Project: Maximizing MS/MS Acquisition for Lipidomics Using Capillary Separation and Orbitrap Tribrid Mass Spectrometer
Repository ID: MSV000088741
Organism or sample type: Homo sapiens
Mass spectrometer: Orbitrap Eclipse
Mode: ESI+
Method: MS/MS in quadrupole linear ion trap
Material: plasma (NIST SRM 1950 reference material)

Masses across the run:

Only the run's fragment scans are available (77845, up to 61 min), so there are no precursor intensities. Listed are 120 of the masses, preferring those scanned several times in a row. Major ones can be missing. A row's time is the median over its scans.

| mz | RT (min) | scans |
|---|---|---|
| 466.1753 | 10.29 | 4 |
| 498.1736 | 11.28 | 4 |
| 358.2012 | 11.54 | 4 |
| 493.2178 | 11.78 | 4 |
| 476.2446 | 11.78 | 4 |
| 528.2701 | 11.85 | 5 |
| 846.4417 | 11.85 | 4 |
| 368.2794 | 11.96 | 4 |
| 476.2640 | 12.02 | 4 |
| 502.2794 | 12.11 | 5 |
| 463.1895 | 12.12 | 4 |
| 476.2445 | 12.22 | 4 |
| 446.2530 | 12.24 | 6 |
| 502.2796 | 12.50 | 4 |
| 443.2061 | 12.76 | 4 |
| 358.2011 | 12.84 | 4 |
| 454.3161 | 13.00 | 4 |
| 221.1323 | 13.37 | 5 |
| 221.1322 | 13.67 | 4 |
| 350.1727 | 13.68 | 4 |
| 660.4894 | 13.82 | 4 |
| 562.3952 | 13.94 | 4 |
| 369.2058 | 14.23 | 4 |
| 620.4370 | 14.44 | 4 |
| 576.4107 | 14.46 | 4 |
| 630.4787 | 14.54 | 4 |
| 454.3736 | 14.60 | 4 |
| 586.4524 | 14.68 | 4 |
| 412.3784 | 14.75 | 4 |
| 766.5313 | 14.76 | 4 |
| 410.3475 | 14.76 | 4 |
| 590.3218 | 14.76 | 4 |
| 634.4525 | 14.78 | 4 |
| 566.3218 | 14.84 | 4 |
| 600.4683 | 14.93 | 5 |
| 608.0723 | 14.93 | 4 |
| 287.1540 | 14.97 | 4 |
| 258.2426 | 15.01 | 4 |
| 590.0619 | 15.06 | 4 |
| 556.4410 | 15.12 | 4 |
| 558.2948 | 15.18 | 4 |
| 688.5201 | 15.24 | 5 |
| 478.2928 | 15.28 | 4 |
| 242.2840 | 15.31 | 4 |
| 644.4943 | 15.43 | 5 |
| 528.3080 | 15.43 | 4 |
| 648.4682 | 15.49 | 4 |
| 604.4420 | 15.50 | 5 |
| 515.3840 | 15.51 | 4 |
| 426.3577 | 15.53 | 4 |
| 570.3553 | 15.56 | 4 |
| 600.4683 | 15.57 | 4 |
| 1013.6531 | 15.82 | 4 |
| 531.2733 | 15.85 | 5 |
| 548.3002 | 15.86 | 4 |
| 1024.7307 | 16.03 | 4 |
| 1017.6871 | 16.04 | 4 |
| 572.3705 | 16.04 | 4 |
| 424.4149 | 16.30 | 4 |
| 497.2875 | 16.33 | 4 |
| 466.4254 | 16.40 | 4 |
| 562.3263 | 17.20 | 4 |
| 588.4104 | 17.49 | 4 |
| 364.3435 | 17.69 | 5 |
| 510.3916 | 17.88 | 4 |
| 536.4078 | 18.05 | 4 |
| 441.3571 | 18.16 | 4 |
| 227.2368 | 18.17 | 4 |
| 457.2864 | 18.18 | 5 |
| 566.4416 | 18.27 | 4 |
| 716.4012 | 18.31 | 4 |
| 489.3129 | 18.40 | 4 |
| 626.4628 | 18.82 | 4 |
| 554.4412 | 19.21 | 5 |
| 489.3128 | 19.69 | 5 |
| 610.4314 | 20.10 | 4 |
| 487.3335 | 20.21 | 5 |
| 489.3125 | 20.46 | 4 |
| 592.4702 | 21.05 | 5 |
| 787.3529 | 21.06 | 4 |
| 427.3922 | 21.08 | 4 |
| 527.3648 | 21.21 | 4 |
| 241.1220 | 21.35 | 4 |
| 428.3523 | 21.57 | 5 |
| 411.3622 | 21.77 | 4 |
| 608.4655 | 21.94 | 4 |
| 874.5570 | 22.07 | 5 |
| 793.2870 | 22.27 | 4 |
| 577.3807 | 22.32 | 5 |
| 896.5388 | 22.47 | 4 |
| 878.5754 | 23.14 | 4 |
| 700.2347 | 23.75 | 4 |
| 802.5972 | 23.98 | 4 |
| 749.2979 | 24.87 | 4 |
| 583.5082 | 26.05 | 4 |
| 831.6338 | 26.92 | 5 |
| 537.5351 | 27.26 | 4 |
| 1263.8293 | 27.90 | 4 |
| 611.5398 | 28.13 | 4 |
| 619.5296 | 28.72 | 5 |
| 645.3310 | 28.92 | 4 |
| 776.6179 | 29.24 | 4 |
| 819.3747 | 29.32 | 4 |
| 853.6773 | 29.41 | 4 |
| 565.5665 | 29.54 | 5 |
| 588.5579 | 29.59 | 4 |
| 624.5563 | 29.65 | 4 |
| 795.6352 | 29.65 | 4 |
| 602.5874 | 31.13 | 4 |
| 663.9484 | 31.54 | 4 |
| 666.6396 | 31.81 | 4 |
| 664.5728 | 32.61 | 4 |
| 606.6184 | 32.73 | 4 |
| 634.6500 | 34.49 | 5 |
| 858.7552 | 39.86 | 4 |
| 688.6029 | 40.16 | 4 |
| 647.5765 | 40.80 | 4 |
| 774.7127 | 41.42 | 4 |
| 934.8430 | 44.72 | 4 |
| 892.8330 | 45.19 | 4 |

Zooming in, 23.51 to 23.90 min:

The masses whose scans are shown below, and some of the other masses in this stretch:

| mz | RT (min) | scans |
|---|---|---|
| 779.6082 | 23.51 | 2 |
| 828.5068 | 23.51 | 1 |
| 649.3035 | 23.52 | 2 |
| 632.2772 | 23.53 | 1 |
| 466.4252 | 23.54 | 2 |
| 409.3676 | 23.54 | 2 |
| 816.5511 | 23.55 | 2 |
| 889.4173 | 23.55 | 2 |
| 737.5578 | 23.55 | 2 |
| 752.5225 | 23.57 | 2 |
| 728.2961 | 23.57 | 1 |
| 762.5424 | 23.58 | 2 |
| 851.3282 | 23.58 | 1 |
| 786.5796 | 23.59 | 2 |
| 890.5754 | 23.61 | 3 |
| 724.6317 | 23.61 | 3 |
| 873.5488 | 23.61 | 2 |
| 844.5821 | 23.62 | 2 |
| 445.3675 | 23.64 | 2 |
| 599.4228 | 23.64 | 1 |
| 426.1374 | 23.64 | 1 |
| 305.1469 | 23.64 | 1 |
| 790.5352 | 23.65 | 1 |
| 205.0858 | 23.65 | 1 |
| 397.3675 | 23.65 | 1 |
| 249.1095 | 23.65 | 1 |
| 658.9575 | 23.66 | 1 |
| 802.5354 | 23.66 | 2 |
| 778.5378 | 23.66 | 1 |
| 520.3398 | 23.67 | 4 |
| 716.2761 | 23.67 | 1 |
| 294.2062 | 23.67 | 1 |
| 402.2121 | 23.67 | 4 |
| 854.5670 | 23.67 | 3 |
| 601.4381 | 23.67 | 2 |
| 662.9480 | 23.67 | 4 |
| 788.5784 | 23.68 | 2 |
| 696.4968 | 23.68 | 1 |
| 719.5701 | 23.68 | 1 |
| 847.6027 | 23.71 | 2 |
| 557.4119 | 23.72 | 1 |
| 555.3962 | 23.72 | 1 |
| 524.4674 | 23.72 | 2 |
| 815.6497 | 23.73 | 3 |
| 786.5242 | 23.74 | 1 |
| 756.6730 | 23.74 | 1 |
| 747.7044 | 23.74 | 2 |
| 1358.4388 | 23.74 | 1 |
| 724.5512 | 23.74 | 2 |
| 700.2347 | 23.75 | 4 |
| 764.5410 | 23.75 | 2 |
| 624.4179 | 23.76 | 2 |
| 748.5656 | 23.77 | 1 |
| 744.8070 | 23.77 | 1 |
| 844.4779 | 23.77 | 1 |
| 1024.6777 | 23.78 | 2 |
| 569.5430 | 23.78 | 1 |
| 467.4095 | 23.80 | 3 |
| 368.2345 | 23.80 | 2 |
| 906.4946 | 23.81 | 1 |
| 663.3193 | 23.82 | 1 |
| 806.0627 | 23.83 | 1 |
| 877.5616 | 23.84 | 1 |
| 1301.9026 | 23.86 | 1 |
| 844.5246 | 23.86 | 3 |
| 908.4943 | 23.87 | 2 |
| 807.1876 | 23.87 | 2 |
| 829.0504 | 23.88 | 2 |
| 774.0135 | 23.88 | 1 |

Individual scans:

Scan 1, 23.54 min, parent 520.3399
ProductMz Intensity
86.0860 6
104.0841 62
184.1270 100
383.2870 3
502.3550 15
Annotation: Composition C26H51NO7P+; not identified further. A better scan would help confirm this. Much of the strong signal is not assigned to this ion.

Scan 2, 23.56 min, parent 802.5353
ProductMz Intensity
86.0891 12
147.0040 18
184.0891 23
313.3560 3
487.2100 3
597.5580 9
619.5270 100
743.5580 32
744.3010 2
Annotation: Likely formula C44H78NO8P ([M+Na]+, ion C44H78NNaO8P+). Likely class: Glycerophospholipids. A better scan would help confirm this.

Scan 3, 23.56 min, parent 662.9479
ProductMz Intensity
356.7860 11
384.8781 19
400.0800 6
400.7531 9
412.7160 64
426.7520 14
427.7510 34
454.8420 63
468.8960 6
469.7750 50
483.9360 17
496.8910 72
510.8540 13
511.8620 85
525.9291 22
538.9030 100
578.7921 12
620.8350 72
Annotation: Likely inorganic or metal-containing ion.

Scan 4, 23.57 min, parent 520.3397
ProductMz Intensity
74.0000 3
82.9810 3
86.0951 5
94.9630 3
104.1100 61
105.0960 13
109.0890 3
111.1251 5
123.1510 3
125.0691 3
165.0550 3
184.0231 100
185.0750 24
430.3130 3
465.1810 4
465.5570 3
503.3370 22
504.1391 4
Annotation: Composition C26H51NO7P+; not identified further.

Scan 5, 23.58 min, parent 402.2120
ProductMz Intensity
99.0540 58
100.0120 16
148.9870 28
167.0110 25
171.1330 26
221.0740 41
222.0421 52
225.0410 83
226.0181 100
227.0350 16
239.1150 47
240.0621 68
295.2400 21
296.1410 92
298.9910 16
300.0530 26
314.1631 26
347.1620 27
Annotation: Likely siloxane background ion. A better scan would help confirm this.

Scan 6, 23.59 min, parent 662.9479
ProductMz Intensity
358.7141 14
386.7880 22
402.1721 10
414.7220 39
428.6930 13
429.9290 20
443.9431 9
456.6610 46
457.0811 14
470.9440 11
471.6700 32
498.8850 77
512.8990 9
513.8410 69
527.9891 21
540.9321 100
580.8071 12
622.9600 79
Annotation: Likely inorganic or metal-containing ion.

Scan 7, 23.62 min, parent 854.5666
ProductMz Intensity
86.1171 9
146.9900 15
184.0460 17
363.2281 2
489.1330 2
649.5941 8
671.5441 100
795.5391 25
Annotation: Composition C48H82NNaO8P+; not identified further. A better scan would help confirm this.

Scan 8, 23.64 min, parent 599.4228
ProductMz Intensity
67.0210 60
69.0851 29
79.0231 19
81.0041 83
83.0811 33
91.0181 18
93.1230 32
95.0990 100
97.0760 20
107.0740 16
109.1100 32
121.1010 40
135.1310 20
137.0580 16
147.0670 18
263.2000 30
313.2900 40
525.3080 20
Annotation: No confident match or formula.

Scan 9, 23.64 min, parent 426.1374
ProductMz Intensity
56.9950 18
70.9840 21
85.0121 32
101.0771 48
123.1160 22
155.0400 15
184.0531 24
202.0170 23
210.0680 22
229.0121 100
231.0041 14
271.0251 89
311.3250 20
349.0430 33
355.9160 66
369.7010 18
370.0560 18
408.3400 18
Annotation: Unknown.

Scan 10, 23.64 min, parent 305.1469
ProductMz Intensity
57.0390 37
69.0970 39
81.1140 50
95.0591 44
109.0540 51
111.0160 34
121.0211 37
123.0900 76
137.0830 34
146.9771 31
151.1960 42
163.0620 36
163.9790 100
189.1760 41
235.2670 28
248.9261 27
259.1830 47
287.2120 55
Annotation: Tentative composition C14H22N2NaO4+. This ion alone may not settle the call. Much of the strong signal is not assigned to this ion.

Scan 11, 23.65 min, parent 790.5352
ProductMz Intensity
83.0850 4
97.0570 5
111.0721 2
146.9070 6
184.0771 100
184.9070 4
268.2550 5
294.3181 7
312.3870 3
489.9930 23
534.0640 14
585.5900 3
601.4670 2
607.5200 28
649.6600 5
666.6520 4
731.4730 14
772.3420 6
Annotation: Tentative composition C43H78NNaO8P+.

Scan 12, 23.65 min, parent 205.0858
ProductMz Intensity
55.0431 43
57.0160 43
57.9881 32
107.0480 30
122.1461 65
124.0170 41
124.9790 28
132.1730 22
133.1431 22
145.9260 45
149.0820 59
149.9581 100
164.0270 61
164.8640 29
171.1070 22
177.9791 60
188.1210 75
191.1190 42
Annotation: Unknown.

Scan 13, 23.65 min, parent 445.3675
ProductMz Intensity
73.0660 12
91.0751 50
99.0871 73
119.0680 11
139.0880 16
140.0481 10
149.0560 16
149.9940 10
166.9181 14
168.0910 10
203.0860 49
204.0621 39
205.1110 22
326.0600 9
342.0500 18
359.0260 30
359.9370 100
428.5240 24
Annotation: Unknown.

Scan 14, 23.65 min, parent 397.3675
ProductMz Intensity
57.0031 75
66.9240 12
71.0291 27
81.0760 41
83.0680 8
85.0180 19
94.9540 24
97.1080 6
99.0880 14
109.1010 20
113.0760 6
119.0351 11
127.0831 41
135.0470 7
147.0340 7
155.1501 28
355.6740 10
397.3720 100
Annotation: Unassigned.

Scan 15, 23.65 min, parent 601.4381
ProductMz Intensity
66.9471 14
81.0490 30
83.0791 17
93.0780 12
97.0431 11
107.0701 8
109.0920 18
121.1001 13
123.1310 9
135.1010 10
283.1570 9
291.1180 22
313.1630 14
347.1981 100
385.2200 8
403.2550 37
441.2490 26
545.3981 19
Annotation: Tentative composition C37H62O4P+. This ion alone may not settle the call. Much of the strong signal is not assigned to this ion.

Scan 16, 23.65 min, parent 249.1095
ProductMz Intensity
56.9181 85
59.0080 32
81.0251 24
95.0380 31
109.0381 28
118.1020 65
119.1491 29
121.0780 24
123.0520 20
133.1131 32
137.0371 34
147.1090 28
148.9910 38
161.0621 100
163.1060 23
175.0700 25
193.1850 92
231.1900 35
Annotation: Composition C12H18NaO4+; not identified further. This ion alone may not settle the call. Much of the strong signal is not assigned to this ion.

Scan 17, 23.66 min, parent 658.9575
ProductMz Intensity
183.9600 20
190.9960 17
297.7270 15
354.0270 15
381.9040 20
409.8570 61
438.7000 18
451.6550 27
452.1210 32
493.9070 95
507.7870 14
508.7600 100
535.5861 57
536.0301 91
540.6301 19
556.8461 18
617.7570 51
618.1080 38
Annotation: Likely inorganic or metal-containing ion.

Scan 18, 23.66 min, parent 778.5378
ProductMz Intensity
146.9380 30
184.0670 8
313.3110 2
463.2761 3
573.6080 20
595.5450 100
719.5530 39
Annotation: Tentative composition C44H77NO8P+. A better scan would help confirm this.
Peaks:
- m/z 595.5450 C41H71O2+

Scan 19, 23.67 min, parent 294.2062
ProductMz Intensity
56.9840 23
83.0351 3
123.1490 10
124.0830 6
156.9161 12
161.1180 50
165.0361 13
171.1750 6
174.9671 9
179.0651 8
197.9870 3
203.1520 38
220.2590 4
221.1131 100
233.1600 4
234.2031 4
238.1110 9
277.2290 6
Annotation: Likely formula C17H27NO3 ([M+H]+, ion C17H28NO3+). Much of the strong signal is not assigned to this ion.

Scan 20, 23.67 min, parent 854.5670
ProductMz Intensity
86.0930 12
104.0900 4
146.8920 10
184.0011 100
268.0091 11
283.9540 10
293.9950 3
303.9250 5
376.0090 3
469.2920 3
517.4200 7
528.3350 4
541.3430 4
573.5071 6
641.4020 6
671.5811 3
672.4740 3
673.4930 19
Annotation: Tentative composition C48H82NNaO8P+. A better scan would help confirm this.

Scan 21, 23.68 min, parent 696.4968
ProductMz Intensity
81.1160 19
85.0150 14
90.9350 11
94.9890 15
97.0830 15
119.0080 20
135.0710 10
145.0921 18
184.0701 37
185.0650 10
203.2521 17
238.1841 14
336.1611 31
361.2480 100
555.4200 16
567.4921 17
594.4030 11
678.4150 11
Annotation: Tentative composition C39H71NO7P+.

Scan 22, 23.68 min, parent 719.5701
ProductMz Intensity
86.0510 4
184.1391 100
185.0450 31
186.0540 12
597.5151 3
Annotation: Tentative composition C39H80N2O7P+. A better scan would help confirm this.

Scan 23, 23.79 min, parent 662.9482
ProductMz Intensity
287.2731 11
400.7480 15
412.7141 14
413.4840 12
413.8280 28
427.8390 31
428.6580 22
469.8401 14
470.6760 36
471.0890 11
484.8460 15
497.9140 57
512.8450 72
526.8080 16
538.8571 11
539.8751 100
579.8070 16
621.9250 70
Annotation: Likely inorganic or metal-containing ion.

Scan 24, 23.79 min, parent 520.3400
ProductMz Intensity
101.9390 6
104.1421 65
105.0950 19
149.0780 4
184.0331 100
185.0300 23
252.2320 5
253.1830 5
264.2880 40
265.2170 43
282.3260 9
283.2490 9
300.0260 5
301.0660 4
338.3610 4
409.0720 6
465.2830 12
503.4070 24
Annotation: Tentative composition C26H51NO7P+. A better scan would help confirm this. Much of the strong signal is not assigned to this ion.

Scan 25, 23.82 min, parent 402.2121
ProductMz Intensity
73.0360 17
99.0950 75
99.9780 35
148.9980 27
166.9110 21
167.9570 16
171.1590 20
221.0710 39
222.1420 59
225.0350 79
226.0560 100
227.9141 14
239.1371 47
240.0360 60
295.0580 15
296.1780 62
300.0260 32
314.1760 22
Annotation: Likely siloxane background ion. A better scan would help confirm this.

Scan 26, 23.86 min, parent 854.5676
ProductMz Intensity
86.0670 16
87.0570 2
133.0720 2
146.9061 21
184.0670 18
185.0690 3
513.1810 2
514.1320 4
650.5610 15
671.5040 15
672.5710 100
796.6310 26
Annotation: Likely formula C48H82NO8P ([M+Na]+, ion C48H82NNaO8P+). Likely class: Glycerophospholipids. A better scan would help confirm this.
Peaks:
- m/z 671.5040 C45H67O4+
- m/z 672.5710 C46H74NO2+

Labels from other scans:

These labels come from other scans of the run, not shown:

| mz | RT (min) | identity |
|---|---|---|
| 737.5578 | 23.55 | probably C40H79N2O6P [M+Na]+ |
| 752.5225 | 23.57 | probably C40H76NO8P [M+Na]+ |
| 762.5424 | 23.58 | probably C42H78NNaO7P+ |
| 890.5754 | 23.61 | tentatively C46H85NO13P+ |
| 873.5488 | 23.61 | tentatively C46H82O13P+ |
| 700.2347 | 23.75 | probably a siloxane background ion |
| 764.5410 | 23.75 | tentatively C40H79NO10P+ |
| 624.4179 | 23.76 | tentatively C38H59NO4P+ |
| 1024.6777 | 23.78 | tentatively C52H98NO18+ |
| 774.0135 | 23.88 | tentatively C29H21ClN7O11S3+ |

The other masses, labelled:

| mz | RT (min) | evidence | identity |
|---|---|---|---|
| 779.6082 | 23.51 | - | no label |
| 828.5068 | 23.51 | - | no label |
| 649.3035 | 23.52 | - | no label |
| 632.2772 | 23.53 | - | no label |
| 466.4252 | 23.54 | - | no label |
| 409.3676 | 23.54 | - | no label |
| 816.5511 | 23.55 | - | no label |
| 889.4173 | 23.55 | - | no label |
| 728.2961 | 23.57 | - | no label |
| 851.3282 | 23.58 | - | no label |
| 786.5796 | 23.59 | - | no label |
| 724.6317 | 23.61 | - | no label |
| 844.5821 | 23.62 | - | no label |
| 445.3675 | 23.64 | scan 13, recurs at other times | no label (perhaps background, or a peak's tail) |
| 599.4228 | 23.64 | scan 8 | no label |
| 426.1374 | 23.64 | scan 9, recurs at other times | no label (perhaps background, or a peak's tail) |
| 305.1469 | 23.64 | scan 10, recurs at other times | tentatively C14H22N2NaO4+ (the spectrum may be mixed) (perhaps background, or a peak's tail) |
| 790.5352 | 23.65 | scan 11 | tentatively C43H78NNaO8P+ |
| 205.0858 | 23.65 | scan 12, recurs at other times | no label (perhaps background, or a peak's tail) |
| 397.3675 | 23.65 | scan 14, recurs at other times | no label (perhaps background, or a peak's tail) |
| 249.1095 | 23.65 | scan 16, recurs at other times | probably C12H18NaO4+ (the spectrum may be mixed) (perhaps background, or a peak's tail) |
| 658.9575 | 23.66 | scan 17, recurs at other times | probably an inorganic or metal-containing ion (perhaps background, or a peak's tail) |
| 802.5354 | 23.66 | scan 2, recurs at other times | probably C44H78NO8P [M+Na]+ (perhaps background, or a peak's tail) |
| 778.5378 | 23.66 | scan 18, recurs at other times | tentatively C44H77NO8P+ (perhaps background, or a peak's tail) |
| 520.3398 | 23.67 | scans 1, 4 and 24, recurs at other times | probably C26H51NO7P+ (the spectrum may be mixed) (perhaps background, or a peak's tail) |
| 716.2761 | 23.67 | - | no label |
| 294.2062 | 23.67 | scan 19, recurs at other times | probably C17H27NO3 [M+H]+ (the spectrum may be mixed) (perhaps background, or a peak's tail) |
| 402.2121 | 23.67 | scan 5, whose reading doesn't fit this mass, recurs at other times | no label (perhaps background, or a peak's tail) |
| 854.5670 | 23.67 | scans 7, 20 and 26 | probably C48H82NO8P [M+Na]+ |
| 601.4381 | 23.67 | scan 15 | tentatively C37H62O4P+ (the spectrum may be mixed) |
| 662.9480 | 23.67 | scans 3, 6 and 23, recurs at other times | probably an inorganic or metal-containing ion (perhaps background, or a peak's tail) |
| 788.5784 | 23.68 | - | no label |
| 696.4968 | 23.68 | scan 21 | tentatively C39H71NO7P+ |
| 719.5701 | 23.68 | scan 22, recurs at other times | tentatively C39H80N2O7P+ (perhaps background, or a peak's tail) |
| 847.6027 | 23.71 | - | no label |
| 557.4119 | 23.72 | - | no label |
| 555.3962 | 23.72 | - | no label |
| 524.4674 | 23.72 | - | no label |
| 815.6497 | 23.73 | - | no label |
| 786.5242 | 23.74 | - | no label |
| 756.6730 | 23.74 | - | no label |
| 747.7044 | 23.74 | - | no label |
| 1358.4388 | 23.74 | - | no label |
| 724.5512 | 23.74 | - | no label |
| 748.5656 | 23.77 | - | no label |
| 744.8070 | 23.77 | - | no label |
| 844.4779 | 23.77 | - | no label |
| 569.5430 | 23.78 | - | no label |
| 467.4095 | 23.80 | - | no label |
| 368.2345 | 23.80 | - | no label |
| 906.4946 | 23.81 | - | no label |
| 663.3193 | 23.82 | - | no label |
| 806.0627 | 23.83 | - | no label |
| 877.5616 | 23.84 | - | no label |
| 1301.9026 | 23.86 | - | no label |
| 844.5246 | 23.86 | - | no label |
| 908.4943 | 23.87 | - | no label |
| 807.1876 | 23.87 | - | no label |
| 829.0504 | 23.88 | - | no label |